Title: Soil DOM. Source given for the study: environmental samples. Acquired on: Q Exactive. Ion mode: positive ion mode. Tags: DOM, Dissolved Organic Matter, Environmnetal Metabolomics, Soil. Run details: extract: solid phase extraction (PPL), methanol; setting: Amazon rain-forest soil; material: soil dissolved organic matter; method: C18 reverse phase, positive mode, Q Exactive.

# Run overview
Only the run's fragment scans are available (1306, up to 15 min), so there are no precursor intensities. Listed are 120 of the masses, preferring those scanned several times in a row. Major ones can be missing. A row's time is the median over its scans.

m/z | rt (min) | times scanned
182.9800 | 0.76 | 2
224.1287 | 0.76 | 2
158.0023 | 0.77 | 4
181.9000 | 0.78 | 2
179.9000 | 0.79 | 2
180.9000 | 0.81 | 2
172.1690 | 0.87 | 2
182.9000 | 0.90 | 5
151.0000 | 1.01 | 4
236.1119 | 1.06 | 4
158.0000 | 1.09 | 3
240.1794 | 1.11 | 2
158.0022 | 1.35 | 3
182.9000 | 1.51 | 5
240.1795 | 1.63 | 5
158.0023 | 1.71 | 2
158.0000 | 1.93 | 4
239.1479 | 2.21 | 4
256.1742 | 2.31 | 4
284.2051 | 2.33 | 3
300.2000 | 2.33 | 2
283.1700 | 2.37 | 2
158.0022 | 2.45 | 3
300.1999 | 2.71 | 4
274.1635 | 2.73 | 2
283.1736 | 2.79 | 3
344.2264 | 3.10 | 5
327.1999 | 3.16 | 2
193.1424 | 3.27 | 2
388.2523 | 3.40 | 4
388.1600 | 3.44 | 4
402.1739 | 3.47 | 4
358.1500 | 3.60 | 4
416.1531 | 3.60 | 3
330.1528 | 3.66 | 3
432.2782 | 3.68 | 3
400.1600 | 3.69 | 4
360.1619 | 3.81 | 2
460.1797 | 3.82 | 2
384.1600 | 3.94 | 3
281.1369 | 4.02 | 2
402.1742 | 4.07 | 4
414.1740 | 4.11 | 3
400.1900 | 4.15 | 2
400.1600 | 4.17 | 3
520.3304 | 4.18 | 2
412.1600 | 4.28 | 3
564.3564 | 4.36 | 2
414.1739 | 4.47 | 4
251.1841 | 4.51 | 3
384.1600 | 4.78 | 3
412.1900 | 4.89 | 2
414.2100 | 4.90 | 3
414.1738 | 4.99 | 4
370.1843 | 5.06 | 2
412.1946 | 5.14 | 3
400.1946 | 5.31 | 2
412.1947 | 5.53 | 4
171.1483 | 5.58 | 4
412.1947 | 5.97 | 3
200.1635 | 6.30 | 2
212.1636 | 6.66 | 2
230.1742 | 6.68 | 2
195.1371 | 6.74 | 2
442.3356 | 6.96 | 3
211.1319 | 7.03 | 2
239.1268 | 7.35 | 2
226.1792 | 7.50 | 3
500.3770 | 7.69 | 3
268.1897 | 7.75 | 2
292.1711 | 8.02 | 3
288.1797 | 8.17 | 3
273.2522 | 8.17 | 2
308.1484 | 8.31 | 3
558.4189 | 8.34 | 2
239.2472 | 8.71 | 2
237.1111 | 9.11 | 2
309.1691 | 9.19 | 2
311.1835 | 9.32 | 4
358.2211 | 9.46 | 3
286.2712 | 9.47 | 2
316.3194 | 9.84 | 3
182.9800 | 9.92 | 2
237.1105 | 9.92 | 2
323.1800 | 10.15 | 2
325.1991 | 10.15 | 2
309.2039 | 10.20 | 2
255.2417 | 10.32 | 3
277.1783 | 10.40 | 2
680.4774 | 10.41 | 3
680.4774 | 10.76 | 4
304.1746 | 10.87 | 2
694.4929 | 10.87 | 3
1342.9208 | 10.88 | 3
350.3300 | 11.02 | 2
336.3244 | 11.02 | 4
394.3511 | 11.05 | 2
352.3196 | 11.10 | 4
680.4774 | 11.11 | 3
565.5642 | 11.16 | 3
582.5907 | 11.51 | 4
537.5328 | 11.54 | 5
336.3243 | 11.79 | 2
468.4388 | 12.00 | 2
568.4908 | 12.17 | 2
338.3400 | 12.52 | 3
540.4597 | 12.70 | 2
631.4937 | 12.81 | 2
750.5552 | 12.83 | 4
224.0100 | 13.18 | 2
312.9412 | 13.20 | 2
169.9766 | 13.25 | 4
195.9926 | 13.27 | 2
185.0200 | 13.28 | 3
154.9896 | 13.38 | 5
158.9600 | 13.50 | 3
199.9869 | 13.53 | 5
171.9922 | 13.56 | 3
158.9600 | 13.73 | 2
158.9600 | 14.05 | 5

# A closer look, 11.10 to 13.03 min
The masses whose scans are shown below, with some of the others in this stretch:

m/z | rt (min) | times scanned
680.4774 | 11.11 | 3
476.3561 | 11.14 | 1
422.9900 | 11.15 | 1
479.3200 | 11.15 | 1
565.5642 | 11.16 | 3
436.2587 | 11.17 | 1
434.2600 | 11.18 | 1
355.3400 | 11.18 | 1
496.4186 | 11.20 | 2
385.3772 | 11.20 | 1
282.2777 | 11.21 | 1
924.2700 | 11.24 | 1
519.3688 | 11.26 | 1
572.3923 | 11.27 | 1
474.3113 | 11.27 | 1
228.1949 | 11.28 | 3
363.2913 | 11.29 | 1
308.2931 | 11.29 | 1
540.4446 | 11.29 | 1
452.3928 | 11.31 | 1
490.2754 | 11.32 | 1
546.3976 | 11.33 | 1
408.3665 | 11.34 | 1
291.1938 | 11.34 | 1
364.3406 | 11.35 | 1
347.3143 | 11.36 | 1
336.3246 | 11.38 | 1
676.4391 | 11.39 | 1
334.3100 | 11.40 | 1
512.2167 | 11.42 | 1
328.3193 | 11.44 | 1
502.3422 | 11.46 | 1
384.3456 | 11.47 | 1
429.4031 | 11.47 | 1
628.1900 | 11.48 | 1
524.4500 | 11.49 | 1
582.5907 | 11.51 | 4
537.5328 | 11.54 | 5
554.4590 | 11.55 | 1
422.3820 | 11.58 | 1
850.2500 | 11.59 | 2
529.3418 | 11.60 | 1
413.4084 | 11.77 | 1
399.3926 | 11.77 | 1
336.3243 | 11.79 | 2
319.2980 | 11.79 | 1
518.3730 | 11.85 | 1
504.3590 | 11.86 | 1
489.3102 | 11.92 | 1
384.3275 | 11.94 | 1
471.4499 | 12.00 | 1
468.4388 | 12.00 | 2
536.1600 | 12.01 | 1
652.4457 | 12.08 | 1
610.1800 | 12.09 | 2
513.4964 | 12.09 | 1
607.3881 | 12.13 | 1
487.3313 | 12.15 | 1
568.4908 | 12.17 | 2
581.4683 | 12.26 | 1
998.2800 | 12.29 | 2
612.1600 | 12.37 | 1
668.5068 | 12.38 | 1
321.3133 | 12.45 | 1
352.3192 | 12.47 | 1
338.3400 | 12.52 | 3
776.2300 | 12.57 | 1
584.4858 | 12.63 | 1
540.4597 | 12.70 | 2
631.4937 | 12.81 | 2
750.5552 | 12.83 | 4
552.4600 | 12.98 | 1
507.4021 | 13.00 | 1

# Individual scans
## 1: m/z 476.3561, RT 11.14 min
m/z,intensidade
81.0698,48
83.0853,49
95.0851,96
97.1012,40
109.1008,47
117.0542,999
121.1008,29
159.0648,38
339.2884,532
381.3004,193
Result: Ion C25H50NO7+, likely [M+NH4]+ of C25H46O7; structure open.
Chance of each structure for C25H46O7 [M+NH4]+:
  CCCCCCCCCCCCCCCC(CC(=O)OC(CO)COC(C)=O)OC(C)=O: 0.09
  other: 0.91
Peaks:
  81.0698 C6H9+
  83.0853 C6H11+
  95.0851 C7H11+
  109.1008 C8H13+
  117.0542 C5H9O3+
  339.2884 C21H39O3+

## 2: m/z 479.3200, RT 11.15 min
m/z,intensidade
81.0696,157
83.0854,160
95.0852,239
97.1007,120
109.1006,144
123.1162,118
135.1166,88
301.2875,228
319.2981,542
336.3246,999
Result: Ranked ion formulas (unconfirmed): C25H43N4O5+, score 0.16. Small ions: 135.1166 C10H15+, 123.1162 C9H15+, 109.1006 C8H13+, 97.1007 C7H13+, 95.0852 C7H11+, 83.0854 C6H11+, 81.0696 C6H9+.

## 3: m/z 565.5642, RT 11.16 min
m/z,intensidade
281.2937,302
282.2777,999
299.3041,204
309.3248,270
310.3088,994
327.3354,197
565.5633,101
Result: Composition C36H73N2O2+; not identified further. Likely class: Fatty Acyls.
Peaks:
  281.2937 C18H37N2+
  282.2777 C18H36NO+
  299.3041 C18H39N2O+
  309.3248 C20H41N2+
  310.3088 C20H40NO+
  327.3354 C20H43N2O+
  565.5633 precursor

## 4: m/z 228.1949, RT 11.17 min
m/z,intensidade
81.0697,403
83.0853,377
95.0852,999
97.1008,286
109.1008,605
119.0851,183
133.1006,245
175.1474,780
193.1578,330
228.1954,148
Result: Composition C13H26NO2+; not identified further. Likely class: Fatty Acyls.
Peaks:
  81.0697 C6H9+
  83.0853 C6H11+
  95.0852 C7H11+
  97.1008 C7H13+
  109.1008 C8H13+
  119.0851 C9H11+
  133.1006 C10H13+
  175.1474 C13H19+
  193.1578 C13H21O+
  228.1954 precursor

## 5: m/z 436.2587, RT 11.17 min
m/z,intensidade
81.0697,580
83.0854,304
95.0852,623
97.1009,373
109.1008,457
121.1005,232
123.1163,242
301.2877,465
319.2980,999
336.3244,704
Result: Small ions: 123.1163 C9H15+, 121.1005 C9H13+, 109.1008 C8H13+, 97.1009 C7H13+, 95.0852 C7H11+, 83.0854 C6H11+, 81.0697 C6H9+.

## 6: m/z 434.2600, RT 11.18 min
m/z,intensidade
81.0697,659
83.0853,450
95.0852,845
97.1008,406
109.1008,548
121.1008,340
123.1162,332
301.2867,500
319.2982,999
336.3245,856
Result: Small ions: 123.1162 C9H15+, 121.1008 C9H13+, 109.1008 C8H13+, 97.1008 C7H13+, 95.0852 C7H11+, 83.0853 C6H11+, 81.0697 C6H9+.

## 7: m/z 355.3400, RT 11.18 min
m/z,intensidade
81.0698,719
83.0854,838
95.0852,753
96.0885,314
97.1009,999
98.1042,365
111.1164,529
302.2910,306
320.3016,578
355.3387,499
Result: Small ions: 111.1164 C8H15+, 97.1009 C7H13+, 95.0852 C7H11+, 83.0854 C6H11+, 81.0698 C6H9+.

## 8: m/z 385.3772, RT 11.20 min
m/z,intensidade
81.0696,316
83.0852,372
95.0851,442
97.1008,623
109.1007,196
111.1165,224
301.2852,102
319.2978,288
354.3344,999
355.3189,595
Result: Precursor loses CH5N to 354.3344. Small ions: 111.1165 C8H15+, 109.1007 C8H13+, 97.1008 C7H13+, 95.0851 C7H11+, 83.0852 C6H11+, 81.0696 C6H9+.

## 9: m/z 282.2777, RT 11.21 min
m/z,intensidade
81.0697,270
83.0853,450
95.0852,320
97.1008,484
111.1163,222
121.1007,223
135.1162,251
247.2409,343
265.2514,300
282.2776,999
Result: Composition C18H36NO+; not identified further. Likely class: Fatty Acyls. May be an in-source fragment.
Peaks:
  81.0697 C6H9+
  83.0853 C6H11+
  95.0852 C7H11+
  97.1008 C7H13+
  111.1163 C8H15+
  121.1007 C9H13+
  135.1162 C10H15+
  247.2409 C18H31+
  265.2514 C18H33O+
  282.2776 precursor

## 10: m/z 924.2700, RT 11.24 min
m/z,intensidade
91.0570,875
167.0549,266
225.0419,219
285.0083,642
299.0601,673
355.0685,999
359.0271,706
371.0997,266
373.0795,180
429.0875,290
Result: Reads as siloxane background ion.

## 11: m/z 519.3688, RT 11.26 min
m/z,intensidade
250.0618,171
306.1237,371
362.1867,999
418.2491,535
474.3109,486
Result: Ranked ion formulas (unconfirmed): C30H52N2O3P+, score 0.13. Precursor loses C2H7N to 474.3109.

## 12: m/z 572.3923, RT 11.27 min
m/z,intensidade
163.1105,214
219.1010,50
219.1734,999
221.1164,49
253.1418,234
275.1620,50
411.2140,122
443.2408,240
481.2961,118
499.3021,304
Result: Ion C34H54NO6+, likely [M+NH4]+ of C34H50O6; structure open. Likely class: Benzene and substituted derivatives.
Peaks:
  163.1105 C11H15O+
  219.1010 C13H15O3+
  219.1734 C15H23O+
  221.1164 C13H17O3+
  253.1418 C14H21O4+
  443.2408 C26H35O6+
  499.3021 C30H43O6+

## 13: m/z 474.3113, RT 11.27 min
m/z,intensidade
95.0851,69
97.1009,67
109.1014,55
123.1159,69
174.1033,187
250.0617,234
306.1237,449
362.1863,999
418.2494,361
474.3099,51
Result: Tentative composition C28H45NO3P+. Likely class: Benzene and substituted derivatives. A better scan would help confirm this.
Chance of each structure for C28H44NO3P [M+H]+:
  CC(C)(C)c1ccc(OP(N)(=O)Oc2ccc(C(C)(C)C)cc2C(C)(C)C)c(C(C)(C)C)c1 (in silico): 0.11
  other: 0.89
Peaks:
  95.0851 C7H11+
  97.1009 C7H13+
  109.1014 C8H13+
  123.1159 C9H15+
  250.0617 C12H13NO3P+
  306.1237 C16H21NO3P+
  362.1863 C20H29NO3P+
  418.2494 C24H37NO3P+
  474.3099 precursor

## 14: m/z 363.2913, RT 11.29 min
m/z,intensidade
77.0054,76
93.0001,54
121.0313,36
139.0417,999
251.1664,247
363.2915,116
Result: Ranked ion formulas (unconfirmed): C20H43O3S+, score 0.79. The first would be C20H42O3S as [M+H]+. Assuming C20H43O3S+: fragments: 251.1664 C12H27O3S+, 139.0417 C4H11O3S+, 93.0001 C2H5O2S+, 77.0054 C2H5OS+.

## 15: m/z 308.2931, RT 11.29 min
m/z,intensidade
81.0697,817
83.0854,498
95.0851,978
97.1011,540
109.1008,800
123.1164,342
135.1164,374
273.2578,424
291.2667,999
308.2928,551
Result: Ion C20H38NO+, likely [M+H]+ of C20H37NO; structure open.
Peaks:
  81.0697 C6H9+
  83.0854 C6H11+
  95.0851 C7H11+
  97.1011 C7H13+
  109.1008 C8H13+
  123.1164 C9H15+
  135.1164 C10H15+
  291.2667 C20H35O+
  308.2928 precursor

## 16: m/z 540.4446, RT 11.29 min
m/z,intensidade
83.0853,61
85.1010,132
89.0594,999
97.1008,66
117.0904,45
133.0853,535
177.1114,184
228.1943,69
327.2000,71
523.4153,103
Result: Tentatively CCCCCCCCCCCCCCOCCOCCOCCOCCOCCOCCOCCO or a related isomer (C28H58O8, [M+NH4]+). Likely class: Organooxygen compounds.
Peaks:
  83.0853 C6H11+
  85.1010 C6H13+
  97.1008 C7H13+
  117.0904 C6H13O2+
  228.1943 C13H26NO2+
  327.2000 C14H31O8+

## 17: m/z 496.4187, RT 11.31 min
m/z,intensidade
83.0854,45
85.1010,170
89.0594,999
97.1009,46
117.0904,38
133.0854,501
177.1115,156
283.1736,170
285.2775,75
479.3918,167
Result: Tentatively 3,6,9,12,15,18-Hexaoxadotriacontan-1-ol, CCCCCCCCCCCCCCOCCOCCOCCOCCOCCOCCO or a related isomer (C26H54O7, [M+NH4]+). Likely class: Organooxygen compounds.
Peaks:
  83.0854 C6H11+
  85.1010 C6H13+
  97.1009 C7H13+
  283.1736 C12H27O7+
  479.3918 C26H55O7+

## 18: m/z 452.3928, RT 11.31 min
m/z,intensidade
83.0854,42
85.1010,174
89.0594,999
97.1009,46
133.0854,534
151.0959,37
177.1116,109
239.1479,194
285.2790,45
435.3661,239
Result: Likely CCCCCCCCCCCCCCOCCOCCOCCOCCOCCO or a close isomer (C24H50O6, [M+NH4]+). Likely class: Organooxygen compounds.
Peaks:
  83.0854 C6H11+
  85.1010 C6H13+
  97.1009 C7H13+
  239.1479 C10H23O6+
  435.3661 C24H51O6+

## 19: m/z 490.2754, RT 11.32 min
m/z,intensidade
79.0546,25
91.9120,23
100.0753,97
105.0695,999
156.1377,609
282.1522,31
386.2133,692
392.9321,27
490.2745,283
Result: Ranked ion formulas (unconfirmed): C25H41NNaO7+, score 0.39; C20H45NO10P+, score 0.31. Small ions: 156.1377 C9H18NO+, 105.0695 C8H9+, 100.0753 C5H10NO+.

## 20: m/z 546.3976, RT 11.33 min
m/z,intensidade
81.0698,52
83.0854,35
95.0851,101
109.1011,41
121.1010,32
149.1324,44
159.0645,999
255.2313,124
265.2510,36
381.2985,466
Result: Ion C29H56NO8+, likely [M+NH4]+ of C29H52O8; structure open.
Peaks:
  81.0698 C6H9+
  95.0851 C7H11+
  109.1011 C8H13+
  149.1324 C11H17+
  159.0645 C7H11O4+
  255.2313 C16H31O2+
  381.2985 C23H41O4+

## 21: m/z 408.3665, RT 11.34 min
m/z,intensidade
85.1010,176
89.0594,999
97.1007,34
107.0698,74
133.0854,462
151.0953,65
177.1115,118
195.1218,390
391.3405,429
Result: Tentatively 2-[2-[2-(2-tetradecoxyethoxy)ethoxy]ethoxy]ethanol, CCCCCCCCCCCCCCOCCOCCOCCOCCO or a related isomer (C22H46O5, [M+NH4]+). Likely class: Organooxygen compounds.
Peaks:
  85.1010 C6H13+
  107.0698 C4H11O3+
  151.0953 C6H15O4+
  195.1218 C8H19O5+
  391.3405 C22H47O5+

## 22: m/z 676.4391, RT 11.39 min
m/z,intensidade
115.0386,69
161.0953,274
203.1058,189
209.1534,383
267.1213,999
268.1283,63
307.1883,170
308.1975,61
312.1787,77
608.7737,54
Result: Ranked ion formulas (unconfirmed): C38H62NO9+, score 0.77. The first would be C38H61NO9 as [M+H]+. Assuming C38H62NO9+: fragment formulas: 312.1787 C16H26NO5+, 307.1883 C18H27O4+, 267.1213 C14H19O5+, 209.1534 C13H21O2+, 203.1058 C13H15O2+, 161.0953 C11H13O+, 115.0386 C5H7O3+.

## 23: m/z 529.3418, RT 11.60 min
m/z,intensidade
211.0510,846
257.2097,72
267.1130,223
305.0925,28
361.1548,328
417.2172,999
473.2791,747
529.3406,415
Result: Tentative composition C32H50O4P+.
Peaks:
  211.0510 C10H12O3P+
  267.1130 C14H20O3P+
  361.1548 C20H26O4P+
  417.2172 C24H34O4P+
  473.2791 C28H42O4P+
  529.3406 precursor

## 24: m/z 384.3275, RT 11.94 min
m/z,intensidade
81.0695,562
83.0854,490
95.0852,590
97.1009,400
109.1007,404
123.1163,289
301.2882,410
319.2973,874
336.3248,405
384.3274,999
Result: Ion C23H46NOS+, likely [M+H]+ of C23H45NOS; structure open.
Peaks:
  81.0695 C6H9+
  83.0854 C6H11+
  95.0852 C7H11+
  97.1009 C7H13+
  109.1007 C8H13+
  123.1163 C9H15+
  301.2882 C22H37+
  319.2973 C22H39O+
  336.3248 C22H42NO+
  384.3274 precursor

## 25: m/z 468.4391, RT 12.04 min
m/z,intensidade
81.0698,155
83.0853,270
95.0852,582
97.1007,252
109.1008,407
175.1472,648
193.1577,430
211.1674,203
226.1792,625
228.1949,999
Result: Tentative composition C29H58NO3+. The call may need more than this one scan.
Chance of each structure for C29H57NO3 [M+H]+:
  CCCCCCCCCCCCCCCCCC(=O)OCCN1C(C)(C)CC(O)CC1(C)C: 0.35
  other: 0.65
Peaks:
  81.0698 C6H9+
  83.0853 C6H11+
  95.0852 C7H11+
  97.1007 C7H13+
  109.1008 C8H13+
  175.1472 C13H19+
  193.1577 C13H21O+
  211.1674 C13H23O2+
  226.1792 C13H24NO2+
  228.1949 C13H26NO2+

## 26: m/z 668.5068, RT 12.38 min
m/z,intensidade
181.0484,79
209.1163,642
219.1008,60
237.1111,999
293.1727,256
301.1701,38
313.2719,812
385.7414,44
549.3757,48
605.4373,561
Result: Tentative composition C38H70NO8+.
Peaks:
  181.0484 C9H9O4+
  209.1163 C12H17O3+
  219.1008 C13H15O3+
  237.1111 C13H17O4+
  293.1727 C17H25O4+
  313.2719 C19H37O3+
  605.4373 C36H61O7+

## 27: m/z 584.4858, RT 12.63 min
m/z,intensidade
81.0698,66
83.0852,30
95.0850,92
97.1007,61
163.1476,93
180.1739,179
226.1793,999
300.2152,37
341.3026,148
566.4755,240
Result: Ion C34H66NO6+, likely [M+H]+ of C34H65NO6; structure open. Likely class: Glycerolipids.
Chance of each structure for C34H65NO6 [M+H]+:
  CCCCCCCCCCCCCCCCCC(=O)OC(CO)COC(=O)CCCCCCCCCCCC(N)=O (in silico): 0.13
  other: 0.87
Peaks:
  81.0698 C6H9+
  95.0850 C7H11+
  97.1007 C7H13+
  163.1476 C12H19+
  180.1739 C12H22N+
  226.1793 C13H24NO2+
  341.3026 C21H41O3+
  566.4755 C34H64NO5+

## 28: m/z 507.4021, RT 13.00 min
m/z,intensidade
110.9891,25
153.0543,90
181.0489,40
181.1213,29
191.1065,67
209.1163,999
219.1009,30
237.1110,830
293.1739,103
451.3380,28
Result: Ion C31H55O5+, likely [M+H]+ of C31H54O5; structure open.
Peaks:
  153.0543 C8H9O3+
  181.0489 C9H9O4+
  191.1065 C12H15O2+
  209.1163 C12H17O3+
  237.1110 C13H17O4+
  293.1739 C17H25O4+

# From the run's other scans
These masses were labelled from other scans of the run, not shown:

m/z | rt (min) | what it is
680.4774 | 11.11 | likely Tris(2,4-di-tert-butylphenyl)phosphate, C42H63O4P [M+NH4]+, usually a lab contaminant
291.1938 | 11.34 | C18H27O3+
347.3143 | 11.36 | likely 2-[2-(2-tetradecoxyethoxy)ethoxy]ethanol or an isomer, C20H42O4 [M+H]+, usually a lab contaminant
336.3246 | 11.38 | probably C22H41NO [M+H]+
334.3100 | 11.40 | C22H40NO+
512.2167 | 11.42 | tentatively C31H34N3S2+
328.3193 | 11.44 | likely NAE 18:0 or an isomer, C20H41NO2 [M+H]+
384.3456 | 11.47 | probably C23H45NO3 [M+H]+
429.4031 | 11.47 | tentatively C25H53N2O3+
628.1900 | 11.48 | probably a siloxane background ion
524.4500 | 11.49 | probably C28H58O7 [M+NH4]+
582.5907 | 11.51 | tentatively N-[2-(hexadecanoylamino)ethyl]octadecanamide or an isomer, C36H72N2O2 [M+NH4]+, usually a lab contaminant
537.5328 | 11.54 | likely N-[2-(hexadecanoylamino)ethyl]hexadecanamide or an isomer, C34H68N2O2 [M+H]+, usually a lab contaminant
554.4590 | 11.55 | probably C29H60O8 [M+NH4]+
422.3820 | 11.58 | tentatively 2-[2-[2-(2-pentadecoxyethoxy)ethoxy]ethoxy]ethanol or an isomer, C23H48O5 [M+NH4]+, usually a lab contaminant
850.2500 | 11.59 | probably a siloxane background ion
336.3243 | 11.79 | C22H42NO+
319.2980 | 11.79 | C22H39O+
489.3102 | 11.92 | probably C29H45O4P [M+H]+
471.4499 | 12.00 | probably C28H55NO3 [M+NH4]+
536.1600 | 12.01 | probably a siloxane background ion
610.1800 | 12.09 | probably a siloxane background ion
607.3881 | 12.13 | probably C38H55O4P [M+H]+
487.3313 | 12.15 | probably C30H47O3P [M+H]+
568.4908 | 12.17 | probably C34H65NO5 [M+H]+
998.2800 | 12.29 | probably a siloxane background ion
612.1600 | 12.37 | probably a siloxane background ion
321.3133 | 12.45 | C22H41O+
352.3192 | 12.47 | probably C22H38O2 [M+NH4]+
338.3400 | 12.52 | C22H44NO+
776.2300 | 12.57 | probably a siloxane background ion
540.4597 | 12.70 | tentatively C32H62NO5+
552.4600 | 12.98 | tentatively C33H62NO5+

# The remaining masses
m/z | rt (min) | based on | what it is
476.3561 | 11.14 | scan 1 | probably C25H46O7 [M+NH4]+
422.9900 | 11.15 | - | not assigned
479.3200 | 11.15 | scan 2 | not assigned
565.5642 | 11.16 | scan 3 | C36H73N2O2+
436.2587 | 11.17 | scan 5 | not assigned
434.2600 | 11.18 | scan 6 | not assigned
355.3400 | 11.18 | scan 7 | not assigned
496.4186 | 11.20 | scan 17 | tentatively 3,6,9,12,15,18-Hexaoxadotriacontan-1-ol or an isomer, C26H54O7 [M+NH4]+, usually a lab contaminant
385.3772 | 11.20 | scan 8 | not assigned
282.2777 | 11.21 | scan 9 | C18H36NO+
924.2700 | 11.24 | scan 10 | probably a siloxane background ion
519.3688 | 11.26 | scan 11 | not assigned
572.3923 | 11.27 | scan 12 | probably C34H50O6 [M+NH4]+
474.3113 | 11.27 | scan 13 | tentatively C28H45NO3P+
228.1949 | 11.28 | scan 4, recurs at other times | C13H26NO2+ (perhaps background, or a peak's tail)
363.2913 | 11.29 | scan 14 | not assigned
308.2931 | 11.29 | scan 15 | probably C20H37NO [M+H]+
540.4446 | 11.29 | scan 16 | tentatively CCCCCCCCCCCCCCOCCOCCOCCOCCOCCOCCOCCO or an isomer, C28H58O8 [M+NH4]+, usually a lab contaminant
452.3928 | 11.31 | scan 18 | likely CCCCCCCCCCCCCCOCCOCCOCCOCCOCCO or an isomer, C24H50O6 [M+NH4]+, usually a lab contaminant
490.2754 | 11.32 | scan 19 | not assigned
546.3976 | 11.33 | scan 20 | probably C29H52O8 [M+NH4]+
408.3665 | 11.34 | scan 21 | tentatively 2-[2-[2-(2-tetradecoxyethoxy)ethoxy]ethoxy]ethanol or an isomer, C22H46O5 [M+NH4]+, usually a lab contaminant
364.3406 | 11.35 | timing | probably [M+NH4]+ of the molecule that gives 347.3143 (likely 2-[2-(2-tetradecoxyethoxy)ethoxy]ethanol or an isomer), usually a lab contaminant
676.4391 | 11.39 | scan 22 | not assigned
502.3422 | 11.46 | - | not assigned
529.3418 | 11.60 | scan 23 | tentatively C32H50O4P+
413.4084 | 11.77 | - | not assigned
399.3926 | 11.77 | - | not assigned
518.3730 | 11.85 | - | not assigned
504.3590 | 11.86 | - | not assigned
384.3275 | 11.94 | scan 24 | probably C23H45NOS [M+H]+
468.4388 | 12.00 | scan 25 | tentatively C29H58NO3+
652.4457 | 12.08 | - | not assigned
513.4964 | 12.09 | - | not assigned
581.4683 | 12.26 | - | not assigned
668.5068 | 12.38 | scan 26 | tentatively C38H70NO8+
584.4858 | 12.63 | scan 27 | probably C34H65NO6 [M+H]+
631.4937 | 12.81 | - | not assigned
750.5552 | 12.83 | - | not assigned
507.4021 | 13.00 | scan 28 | probably C31H54O5 [M+H]+

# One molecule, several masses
- At 11.36 min, 2 masses probably come from one molecule, likely 2-[2-(2-tetradecoxyethoxy)ethoxy]ethanol or an isomer (C20H42O4), usually a lab contaminant: 347.3143 [M+H]+ and 364.3406 [M+NH4]+.